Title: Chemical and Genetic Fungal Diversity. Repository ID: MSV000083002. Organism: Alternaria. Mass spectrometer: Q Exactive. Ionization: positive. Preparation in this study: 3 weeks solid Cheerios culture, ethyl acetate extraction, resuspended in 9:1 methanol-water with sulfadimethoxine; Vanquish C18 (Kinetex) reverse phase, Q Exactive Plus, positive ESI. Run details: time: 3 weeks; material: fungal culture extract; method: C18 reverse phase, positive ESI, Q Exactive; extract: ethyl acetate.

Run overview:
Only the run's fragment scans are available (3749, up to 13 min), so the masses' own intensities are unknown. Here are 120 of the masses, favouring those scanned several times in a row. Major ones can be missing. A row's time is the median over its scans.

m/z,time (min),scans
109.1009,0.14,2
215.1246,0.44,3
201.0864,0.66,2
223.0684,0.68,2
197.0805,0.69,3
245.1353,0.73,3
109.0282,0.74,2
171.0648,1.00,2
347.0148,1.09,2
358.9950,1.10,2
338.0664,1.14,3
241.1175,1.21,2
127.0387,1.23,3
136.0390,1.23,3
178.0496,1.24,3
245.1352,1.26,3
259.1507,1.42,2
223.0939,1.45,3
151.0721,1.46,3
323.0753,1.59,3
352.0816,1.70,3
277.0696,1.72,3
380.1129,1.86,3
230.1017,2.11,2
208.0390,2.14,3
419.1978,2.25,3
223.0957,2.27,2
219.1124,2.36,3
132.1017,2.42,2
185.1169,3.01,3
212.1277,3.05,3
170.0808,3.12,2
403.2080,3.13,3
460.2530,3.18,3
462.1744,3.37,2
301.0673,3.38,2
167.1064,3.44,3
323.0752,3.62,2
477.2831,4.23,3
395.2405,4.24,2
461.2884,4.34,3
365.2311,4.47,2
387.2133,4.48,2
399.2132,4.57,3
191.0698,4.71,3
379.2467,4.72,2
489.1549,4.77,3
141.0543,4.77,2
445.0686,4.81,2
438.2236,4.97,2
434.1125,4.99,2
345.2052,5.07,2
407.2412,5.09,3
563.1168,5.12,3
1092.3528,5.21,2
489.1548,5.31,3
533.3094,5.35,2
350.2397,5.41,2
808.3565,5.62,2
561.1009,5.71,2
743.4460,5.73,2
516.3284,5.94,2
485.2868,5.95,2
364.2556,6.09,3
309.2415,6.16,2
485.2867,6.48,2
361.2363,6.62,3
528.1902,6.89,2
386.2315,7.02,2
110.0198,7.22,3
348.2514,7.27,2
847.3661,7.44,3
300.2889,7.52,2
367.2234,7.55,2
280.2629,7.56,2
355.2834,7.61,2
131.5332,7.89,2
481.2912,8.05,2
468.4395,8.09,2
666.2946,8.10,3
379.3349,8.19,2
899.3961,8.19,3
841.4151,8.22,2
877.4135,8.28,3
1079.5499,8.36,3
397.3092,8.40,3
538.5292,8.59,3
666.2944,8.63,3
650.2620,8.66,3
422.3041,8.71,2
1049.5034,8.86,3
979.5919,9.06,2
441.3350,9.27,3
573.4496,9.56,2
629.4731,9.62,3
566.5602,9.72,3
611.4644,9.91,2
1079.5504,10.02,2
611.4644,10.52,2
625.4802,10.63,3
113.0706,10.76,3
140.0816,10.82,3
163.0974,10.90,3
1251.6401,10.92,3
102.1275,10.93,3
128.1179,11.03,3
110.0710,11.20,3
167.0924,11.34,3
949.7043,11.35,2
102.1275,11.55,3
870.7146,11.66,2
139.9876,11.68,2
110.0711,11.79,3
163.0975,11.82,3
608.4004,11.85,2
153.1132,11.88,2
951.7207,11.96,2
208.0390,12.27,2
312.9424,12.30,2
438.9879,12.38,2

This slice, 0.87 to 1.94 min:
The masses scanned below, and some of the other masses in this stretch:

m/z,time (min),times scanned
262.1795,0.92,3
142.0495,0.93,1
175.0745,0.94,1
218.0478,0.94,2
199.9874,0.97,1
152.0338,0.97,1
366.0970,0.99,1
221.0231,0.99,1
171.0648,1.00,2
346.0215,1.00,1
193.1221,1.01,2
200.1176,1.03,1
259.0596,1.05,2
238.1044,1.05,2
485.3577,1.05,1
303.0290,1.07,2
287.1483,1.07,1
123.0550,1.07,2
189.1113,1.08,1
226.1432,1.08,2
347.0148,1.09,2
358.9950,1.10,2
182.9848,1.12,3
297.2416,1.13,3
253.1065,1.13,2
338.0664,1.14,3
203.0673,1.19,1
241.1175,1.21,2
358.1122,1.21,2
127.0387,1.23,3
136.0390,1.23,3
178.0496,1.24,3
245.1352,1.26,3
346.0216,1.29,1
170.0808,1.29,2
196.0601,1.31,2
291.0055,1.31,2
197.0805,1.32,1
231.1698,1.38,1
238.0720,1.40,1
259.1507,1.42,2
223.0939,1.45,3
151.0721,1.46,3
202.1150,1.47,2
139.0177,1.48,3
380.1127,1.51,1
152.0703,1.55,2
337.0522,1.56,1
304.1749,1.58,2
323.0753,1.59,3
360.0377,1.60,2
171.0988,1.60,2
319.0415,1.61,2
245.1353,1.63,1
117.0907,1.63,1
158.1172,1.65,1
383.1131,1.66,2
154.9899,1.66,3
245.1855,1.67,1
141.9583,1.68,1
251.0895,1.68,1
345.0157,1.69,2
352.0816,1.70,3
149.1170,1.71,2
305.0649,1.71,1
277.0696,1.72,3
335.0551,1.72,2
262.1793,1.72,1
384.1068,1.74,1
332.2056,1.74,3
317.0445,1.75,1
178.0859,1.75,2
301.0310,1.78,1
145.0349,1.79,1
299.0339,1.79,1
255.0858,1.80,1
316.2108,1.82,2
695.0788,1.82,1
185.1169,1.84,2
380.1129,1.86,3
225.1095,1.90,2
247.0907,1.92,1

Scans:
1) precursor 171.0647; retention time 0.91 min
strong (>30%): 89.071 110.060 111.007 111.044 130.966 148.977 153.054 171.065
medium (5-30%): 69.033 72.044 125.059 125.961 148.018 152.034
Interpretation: Likely formula C8H10O4 ([M+H]+, ion C8H11O4+).

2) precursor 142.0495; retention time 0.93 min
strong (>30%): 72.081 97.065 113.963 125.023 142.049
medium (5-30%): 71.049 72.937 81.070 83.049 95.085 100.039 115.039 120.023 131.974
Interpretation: The ion is C6H8NO3+. This scan alone may not settle the call.

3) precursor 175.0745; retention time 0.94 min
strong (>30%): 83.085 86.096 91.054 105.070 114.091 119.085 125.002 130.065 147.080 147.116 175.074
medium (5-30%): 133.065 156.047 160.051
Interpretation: Mass differences fit CO to 147.080, C2H2O to 133.065. Fragments with one fitting formula: 130.065 C9H8N+, 119.085 C9H11+, 114.091 C6H12NO+, 105.070 C8H9+, 91.054 C7H7+, 86.096 C5H12N+, 83.085 C6H11+. Commonly read as 130.065 (indole methylene), 91.054 (benzyl or tropylium), 86.096 (leucine or isoleucine immonium), though other structures fit. No confident formula. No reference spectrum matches.

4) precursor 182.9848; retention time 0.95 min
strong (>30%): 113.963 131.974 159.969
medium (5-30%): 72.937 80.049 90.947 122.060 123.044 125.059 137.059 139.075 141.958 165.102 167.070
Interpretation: Reads as iron adduct ion (FeC5H7N2O2+). This scan alone may not settle the call. Estimated probability 0.92.

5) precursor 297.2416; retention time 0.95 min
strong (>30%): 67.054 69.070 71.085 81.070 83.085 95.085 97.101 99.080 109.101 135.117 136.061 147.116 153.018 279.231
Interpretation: Mass differences fit H2O to 279.231. Fragments with one fitting formula: 135.117 C10H15+, 109.101 C8H13+, 99.080 C6H11O+, 97.101 C7H13+, 95.085 C7H11+, 83.085 C6H11+, 81.070 C6H9+, 71.085 C5H11+, 69.070 C5H9+, 67.054 C5H7+. No confident formula. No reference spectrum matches.

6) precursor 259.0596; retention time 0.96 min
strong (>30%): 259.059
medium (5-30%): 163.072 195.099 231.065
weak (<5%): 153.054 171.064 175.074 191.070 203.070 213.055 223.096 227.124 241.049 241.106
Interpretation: The ion is C14H11O5+. This scan alone may not settle the call.

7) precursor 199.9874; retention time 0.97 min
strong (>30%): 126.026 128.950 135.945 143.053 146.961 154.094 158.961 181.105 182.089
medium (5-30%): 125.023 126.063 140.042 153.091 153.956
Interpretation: Reads as iron adduct ion (FeC5H8N2O3+). This scan alone may not settle the call. Estimated probability 0.92.

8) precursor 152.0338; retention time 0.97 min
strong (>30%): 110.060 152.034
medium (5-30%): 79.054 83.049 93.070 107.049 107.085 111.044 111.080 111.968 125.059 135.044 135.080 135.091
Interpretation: No confident formula. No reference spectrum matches.

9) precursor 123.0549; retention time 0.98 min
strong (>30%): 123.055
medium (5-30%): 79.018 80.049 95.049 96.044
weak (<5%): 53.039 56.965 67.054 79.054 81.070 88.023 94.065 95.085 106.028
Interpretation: The ion is C6H7N2O+.

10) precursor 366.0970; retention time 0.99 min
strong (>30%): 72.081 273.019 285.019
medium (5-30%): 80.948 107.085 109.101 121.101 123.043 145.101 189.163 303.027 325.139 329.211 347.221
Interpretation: Fragments with one fitting formula: 145.101 C11H13+, 123.043 C7H7O2+, 109.101 C8H13+, 107.085 C8H11+, 72.081 C4H10N+. Ranked ion formulas (unconfirmed): C15H21NNaO6S+ 0.12. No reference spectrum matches.

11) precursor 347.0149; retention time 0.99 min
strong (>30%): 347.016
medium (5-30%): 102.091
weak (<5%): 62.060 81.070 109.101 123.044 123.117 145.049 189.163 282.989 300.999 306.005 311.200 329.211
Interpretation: Fragments with one fitting formula: 145.049 C6H9O4+, 123.117 C9H15+, 123.044 C7H7O2+, 109.101 C8H13+, 102.091 C5H12NO+, 81.070 C6H9+, 62.060 C2H8NO+. No confident formula. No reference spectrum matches.

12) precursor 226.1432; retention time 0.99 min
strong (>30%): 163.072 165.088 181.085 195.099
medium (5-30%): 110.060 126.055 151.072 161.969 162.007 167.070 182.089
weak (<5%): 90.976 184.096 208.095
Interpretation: Ion formula probably C12H20NO3+.

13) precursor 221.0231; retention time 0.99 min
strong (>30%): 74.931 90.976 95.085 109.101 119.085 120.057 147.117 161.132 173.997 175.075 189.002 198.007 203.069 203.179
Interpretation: Reads as calcium adduct ion (CaC5H12N3O2Cl+). Estimated probability 0.56.

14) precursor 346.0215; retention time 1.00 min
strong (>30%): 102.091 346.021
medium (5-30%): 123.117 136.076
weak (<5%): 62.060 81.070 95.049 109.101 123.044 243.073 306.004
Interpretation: Fragments with one fitting formula: 136.076 C8H10NO+, 123.117 C9H15+, 123.044 C7H7O2+, 102.091 C5H12NO+, 95.049 C6H7O+, 81.070 C6H9+, 62.060 C2H8NO+. Commonly read as 136.076 (tyrosine immonium), though other structures fit. No confident formula. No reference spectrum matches.

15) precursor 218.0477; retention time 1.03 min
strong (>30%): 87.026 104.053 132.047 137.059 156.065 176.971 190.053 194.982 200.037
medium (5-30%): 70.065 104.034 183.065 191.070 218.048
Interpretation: Ion formula probably C8H12NO4S+. Estimated probability 0.78.
Peak formulas, by exact mass: 70.065 C4H8N+ loss of C4H4O4S; 87.026 C4H7S+ loss of C4H5NO4; 104.034 C3H6NO3+ loss of C5H6OS; 104.053 C4H10NS+ loss of C4H2O4; 132.047 C5H10NOS+ loss of C3H2O3; 137.059 C8H9O2+ loss of H3NO2S; 156.065 C7H10NO3+ loss of CH2OS; 190.053 C7H12NO3S+ loss of CO; 200.037 C8H10NO3S+ loss of H2O; 218.048 C8H12NO4S+ precursor

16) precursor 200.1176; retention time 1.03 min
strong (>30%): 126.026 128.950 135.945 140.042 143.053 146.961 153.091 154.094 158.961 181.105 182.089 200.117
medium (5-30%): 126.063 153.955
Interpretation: No confident formula. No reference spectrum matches.

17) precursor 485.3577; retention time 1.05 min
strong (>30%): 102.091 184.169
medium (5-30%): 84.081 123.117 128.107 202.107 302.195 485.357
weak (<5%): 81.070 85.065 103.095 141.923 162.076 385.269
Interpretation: Tentatively CC1(C)CC(OC(=O)CCC(=O)OC2CC(C)(C)N(CCO)C(C)(C)C2)CC(C)(C)N1CCO or a related isomer (C26H48N2O6, [M+H]+). Estimated probability 0.52.
Chance of each structure for C26H48N2O6 [M+H]+: 0.40 CC1(C)CC(OC(=O)CCC(=O)OC2CC(C)(C)N(CCO)C(C)(C)C2)CC(C)(C)N1CCO; 0.03 CCON1C(C)(C)CC(OC(=O)CCC(=O)OC2CC(C)(C)N(OCC)C(C)(C)C2)CC1(C)C; 0.03 CC1(C)CC(O)CC(C)(C)N1CCOC(=O)CCC(=O)OC1CC(C)(C)N(CCO)C(C)(C)C1 (in silico); 0.03 CC(O)N1C(C)(C)CC(OC(=O)CCC(=O)OC2CC(C)(C)N(C(C)O)C(C)(C)C2)CC1(C)C; 0.51 none of these
Peak formulas, by exact mass: 84.081 C5H10N+; 102.091 C5H12NO+; 123.117 C9H15+; 128.107 C7H14NO+; 184.169 C11H22NO+; 202.107 C9H16NO4+; 302.195 C15H28NO5+ loss of C11H21NO; 485.357 C26H49N2O6+ precursor

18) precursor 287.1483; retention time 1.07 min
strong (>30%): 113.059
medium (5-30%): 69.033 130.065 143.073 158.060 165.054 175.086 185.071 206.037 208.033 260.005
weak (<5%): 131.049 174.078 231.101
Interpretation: Tentatively C=C(C)C(=O)OCCOCCOCCOC(=O)C(=C)C (C14H22O6, [M+H]+). Estimated probability 0.69.
Chance of each structure for C14H22O6 [M+H]+: 0.69 C=C(C)C(=O)OCCOCCOCCOC(=O)C(=C)C; 0.31 none of these
Peak formulas, by exact mass: 69.033 C4H5O+; 113.059 C6H9O2+ loss of C8H14O4; 131.049 C9H7O+

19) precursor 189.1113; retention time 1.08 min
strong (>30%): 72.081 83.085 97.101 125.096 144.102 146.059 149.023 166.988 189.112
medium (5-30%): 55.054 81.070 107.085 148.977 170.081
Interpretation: Mass differences fit CH2O2 + H2O to 125.096. Fragments with one fitting formula: 144.102 C7H14NO2+, 125.096 C8H13O+, 97.101 C7H13+, 83.085 C6H11+, 81.070 C6H9+, 72.081 C4H10N+, 55.054 C4H7+. No confident formula. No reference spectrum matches.

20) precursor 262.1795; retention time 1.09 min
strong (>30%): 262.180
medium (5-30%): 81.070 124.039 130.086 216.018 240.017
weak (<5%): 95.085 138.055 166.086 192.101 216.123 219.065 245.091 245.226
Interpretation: Ion formula probably C16H24NO2+. This scan alone may not settle the call. Estimated probability 0.79.
Peak formulas, by exact mass: 81.070 C6H9+ loss of C10H15NO2; 95.085 C7H11+ loss of C9H13NO2; 124.039 C6H6NO2+ loss of C10H18; 130.086 C6H12NO2+ loss of C10H12; 138.055 C7H8NO2+ loss of C9H16; 166.086 C9H12NO2+ loss of C7H12; 192.101 C11H14NO2+ loss of C5H10; 262.180 C16H24NO2+ precursor

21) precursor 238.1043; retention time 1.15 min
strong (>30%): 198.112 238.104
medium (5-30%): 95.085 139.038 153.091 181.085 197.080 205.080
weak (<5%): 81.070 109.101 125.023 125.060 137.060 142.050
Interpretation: The ion is C10H17NNaO4+. This ion alone may not settle the call. Estimated probability 0.95.
Peak formulas, by exact mass: 81.070 C6H9+ loss of C4H8NNaO4; 95.085 C7H11+ loss of C3H6NNaO4; 109.101 C8H13+ loss of C2H4NNaO4; 125.023 C6H5O3+; 139.038 C7H7O3+; 153.091 C9H13O2+ loss of CH4NNaO2; 181.085 C10H13O3+; 197.080 C10H13O4+; 198.112 C10H16NO3+ loss of HNaO; 238.104 C10H17NNaO4+ precursor

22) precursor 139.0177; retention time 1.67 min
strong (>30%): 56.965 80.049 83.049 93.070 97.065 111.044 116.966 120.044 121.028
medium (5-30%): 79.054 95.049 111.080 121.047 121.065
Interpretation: No confident formula. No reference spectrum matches.

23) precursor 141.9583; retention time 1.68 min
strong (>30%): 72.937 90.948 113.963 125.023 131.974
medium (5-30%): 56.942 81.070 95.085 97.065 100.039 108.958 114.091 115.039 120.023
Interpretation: Mass differences fit CO to 113.963. No confident formula. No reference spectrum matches.

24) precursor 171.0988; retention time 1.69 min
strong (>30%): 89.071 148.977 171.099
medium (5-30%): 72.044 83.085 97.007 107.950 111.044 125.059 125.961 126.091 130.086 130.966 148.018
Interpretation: Fragments with one fitting formula: 130.086 C6H12NO2+, 126.091 C7H12NO+, 125.059 C7H9O2+, 111.044 C6H7O2+. No confident formula. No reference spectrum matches.

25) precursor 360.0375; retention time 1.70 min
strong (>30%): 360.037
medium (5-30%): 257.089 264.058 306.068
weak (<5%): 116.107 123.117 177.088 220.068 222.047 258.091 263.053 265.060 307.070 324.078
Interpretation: Fragments with one fitting formula: 123.117 C9H15+, 116.107 C6H14NO+. No confident formula. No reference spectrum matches.

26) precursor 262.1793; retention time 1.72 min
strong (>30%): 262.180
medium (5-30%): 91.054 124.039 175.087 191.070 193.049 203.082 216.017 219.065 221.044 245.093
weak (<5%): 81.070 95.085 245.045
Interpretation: Ion formula probably C16H24NO2+.

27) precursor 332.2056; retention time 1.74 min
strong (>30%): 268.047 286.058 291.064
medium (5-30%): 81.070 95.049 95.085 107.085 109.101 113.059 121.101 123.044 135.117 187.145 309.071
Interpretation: Ion formula probably C16H30NO6+. This scan alone may not settle the call.

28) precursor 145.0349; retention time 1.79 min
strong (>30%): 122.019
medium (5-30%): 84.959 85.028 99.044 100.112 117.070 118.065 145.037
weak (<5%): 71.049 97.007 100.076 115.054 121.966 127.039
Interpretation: Fragments with one fitting formula: 99.044 C5H7O2+, 85.028 C4H5O2+. No confident formula. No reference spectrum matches.

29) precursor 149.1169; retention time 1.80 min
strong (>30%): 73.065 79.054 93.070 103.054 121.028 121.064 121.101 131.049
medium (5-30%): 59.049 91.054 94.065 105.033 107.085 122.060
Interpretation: Likely formula C7H16O3 ([M+H]+, ion C7H17O3+).

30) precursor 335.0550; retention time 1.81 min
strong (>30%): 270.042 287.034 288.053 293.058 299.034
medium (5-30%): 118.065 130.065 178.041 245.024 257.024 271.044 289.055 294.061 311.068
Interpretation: Likely formula C13H16Cl2N2O4 ([M+H]+, ion C13H17Cl2N2O4+). Estimated probability 0.88.
Chance of each structure for C13H16Cl2N2O4 [M+H]+: 0.50 CC(=O)Nc1ccc(C(O)C(CO)NC(=O)C(Cl)Cl)cc1; 0.50 none of these
Peak formulas, by exact mass: 118.065 C8H8N+; 130.065 C9H8N+; 178.041 C10H9ClN+ loss of C3H8ClNO4; 245.024 C10H11Cl2N2O+ loss of C3H6O3; 257.024 C11H11Cl2N2O+ loss of C2H6O3; 287.034 C12H13Cl2N2O2+ loss of CH4O2; 293.058 C12H17Cl2NO3+•; 299.034 C13H13Cl2N2O2+ loss of 2 H2O

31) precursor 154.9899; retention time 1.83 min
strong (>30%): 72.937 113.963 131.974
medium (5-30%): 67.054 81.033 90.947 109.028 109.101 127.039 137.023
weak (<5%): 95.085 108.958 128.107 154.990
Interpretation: Reads as iron adduct ion (FeC4H7N2O+). Estimated probability 0.93.

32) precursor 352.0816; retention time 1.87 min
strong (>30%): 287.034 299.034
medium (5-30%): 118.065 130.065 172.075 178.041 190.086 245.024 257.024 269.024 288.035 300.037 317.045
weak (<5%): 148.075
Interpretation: Comes out with scan 30, and the two masses fit one molecule, C13H16Cl2N2O4, as [M+H]+ there and [M+NH4]+ here. Tentatively CC(=O)Nc1ccc(C(O)C(CO)NC(=O)C(Cl)Cl)cc1 (C13H16Cl2N2O4, [M+NH4]+). Estimated probability 0.67.
Chance of each structure for C13H16Cl2N2O4 [M+NH4]+: 0.67 CC(=O)Nc1ccc(C(O)C(CO)NC(=O)C(Cl)Cl)cc1; 0.03 CC(=O)Nc1cccc(C(O)C(CO)NC(=O)C(Cl)Cl)c1 (in silico); 0.30 none of these
Peak formulas, by exact mass: 118.065 C8H8N+; 130.065 C9H8N+; 148.075 C9H10NO+; 172.075 C11H10NO+; 178.041 C10H9ClN+; 190.086 C11H12NO2+; 245.024 C10H11Cl2N2O+ loss of C3H9NO3; 257.024 C11H11Cl2N2O+; 269.024 C12H11Cl2N2O+; 287.034 C12H13Cl2N2O2+; 299.034 C13H13Cl2N2O2+ loss of 2 H2O + NH3; 317.045 C13H15Cl2N2O3+ loss of H2O + NH3

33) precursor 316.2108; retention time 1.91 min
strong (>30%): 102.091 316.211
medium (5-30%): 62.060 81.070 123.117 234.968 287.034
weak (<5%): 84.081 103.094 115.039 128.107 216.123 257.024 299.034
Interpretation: Likely formula C16H29NO5 ([M+H]+, ion C16H30NO5+). Estimated probability 0.89.
Chance of each structure for C16H29NO5 [M+H]+: 0.11 COC(=O)CCC(=O)OCCN1C(C)(C)CC(O)CC1(C)C; 0.03 CC1(C)CC(OC(=O)CCCC(=O)O)CC(C)(C)N1CCO (in silico); 0.03 COC(=O)CCC(=O)OC1CC(C)(C)N(CCO)C(C)(C)C1 (in silico); 0.83 none of these
Peak formulas, by exact mass: 62.060 C2H8NO+; 81.070 C6H9+; 102.091 C5H12NO+; 123.117 C9H15+ loss of C7H15NO5; 316.211 C16H30NO5+ precursor

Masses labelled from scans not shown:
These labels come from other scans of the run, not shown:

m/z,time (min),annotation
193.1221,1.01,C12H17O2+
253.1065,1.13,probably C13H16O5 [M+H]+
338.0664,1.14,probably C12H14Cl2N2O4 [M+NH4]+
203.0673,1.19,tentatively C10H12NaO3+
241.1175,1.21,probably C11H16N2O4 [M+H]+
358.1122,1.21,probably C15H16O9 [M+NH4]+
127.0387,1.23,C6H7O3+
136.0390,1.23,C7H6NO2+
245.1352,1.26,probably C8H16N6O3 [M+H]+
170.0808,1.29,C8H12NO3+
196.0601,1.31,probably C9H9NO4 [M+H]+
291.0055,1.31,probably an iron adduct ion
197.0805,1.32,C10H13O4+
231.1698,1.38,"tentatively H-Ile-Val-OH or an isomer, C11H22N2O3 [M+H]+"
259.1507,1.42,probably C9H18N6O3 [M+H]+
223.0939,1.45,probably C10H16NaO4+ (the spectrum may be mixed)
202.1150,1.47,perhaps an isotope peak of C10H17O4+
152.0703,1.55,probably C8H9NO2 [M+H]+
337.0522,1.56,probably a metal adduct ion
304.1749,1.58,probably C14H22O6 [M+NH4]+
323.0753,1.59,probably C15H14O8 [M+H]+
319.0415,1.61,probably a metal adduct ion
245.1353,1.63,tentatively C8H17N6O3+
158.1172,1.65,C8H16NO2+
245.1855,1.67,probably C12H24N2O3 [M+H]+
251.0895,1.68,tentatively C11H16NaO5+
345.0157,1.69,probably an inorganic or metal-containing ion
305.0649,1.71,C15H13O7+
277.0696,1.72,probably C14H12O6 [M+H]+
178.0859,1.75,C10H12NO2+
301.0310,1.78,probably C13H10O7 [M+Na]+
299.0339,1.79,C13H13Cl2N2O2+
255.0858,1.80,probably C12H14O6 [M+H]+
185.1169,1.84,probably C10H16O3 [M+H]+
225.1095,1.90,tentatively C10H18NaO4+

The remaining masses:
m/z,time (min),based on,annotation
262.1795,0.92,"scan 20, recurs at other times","tentatively C16H24NO2+ (perhaps background, or a peak's tail)"
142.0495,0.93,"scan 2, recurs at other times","probably C6H8NO3+ (perhaps background, or a peak's tail)"
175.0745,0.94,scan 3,not assigned
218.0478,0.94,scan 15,tentatively C8H12NO4S+
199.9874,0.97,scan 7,probably an iron adduct ion
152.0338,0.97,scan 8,not assigned
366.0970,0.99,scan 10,not assigned
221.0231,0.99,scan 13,probably a calcium adduct ion
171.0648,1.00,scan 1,probably C8H10O4 [M+H]+
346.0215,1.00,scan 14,not assigned
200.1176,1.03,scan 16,not assigned
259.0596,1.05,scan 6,probably C14H11O5+
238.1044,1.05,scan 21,probably C10H17NNaO4+
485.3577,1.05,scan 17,"tentatively CC1(C)CC(OC(=O)CCC(=O)OC2CC(C)(C)N(CCO)C(C)(C)C2)CC(C)(C)N1CCO or an isomer, C26H48N2O6 [M+H]+, usually a lab contaminant"
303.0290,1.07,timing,probably [M+H-H2O]+ of the molecule that gives 338.0664 (C12H14Cl2N2O4)
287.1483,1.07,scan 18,"tentatively C=C(C)C(=O)OCCOCCOCCOC(=O)C(=C)C, C14H22O6 [M+H]+, usually a lab contaminant"
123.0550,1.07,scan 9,probably C6H7N2O+
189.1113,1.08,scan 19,not assigned
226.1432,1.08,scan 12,tentatively C12H20NO3+
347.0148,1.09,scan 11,not assigned
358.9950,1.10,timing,probably [M+K]+ of the molecule that gives 338.0664 (C12H14Cl2N2O4)
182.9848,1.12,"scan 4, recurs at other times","probably an iron adduct ion (perhaps background, or a peak's tail)"
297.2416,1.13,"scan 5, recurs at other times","not assigned (perhaps background, or a peak's tail)"
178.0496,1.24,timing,probably [M+H-H2O]+ of the molecule that gives 196.0601 (C9H9NO4)
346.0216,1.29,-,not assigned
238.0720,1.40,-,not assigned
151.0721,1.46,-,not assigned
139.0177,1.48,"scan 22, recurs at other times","not assigned (perhaps background, or a peak's tail)"
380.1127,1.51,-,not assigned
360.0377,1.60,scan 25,not assigned
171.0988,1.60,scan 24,not assigned
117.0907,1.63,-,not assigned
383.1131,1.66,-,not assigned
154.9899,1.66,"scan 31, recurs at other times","probably an iron adduct ion (perhaps background, or a peak's tail)"
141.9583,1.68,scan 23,not assigned
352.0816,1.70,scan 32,"tentatively CC(=O)Nc1ccc(C(O)C(CO)NC(=O)C(Cl)Cl)cc1, C13H16Cl2N2O4 [M+NH4]+"
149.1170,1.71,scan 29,probably C7H16O3 [M+H]+
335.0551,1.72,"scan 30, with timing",probably [M+H]+ of the molecule that gives 352.0816 (tentatively CC(=O)Nc1ccc(C(O)C(CO)NC(=O)C(Cl)Cl)cc1)
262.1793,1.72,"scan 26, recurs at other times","tentatively C16H24NO2+ (perhaps background, or a peak's tail)"
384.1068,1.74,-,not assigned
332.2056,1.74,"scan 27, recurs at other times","tentatively C16H30NO6+ (perhaps background, or a peak's tail)"
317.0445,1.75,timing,probably [M+H-H2O]+ of the molecule that gives 352.0816 (tentatively CC(=O)Nc1ccc(C(O)C(CO)NC(=O)C(Cl)Cl)cc1)
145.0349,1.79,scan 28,not assigned
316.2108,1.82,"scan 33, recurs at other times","probably C16H29NO5 [M+H]+ (perhaps background, or a peak's tail)"
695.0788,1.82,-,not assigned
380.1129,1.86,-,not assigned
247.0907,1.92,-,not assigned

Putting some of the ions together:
- At 1.14 min, 3 masses probably come from one molecule, C12H14Cl2N2O4: 338.0664 [M+NH4]+, 358.9950 [M+K]+ and 303.0290 [M+H-H2O]+.
- At 1.31 min, 2 masses probably come from one molecule, C9H9NO4: 196.0601 [M+H]+ and 178.0496 [M+H-H2O]+.
- At 1.70 min, 3 masses probably come from one molecule, tentatively CC(=O)Nc1ccc(C(O)C(CO)NC(=O)C(Cl)Cl)cc1 (C13H16Cl2N2O4): 352.0816 [M+NH4]+, 335.0551 [M+H]+ and 317.0445 [M+H-H2O]+.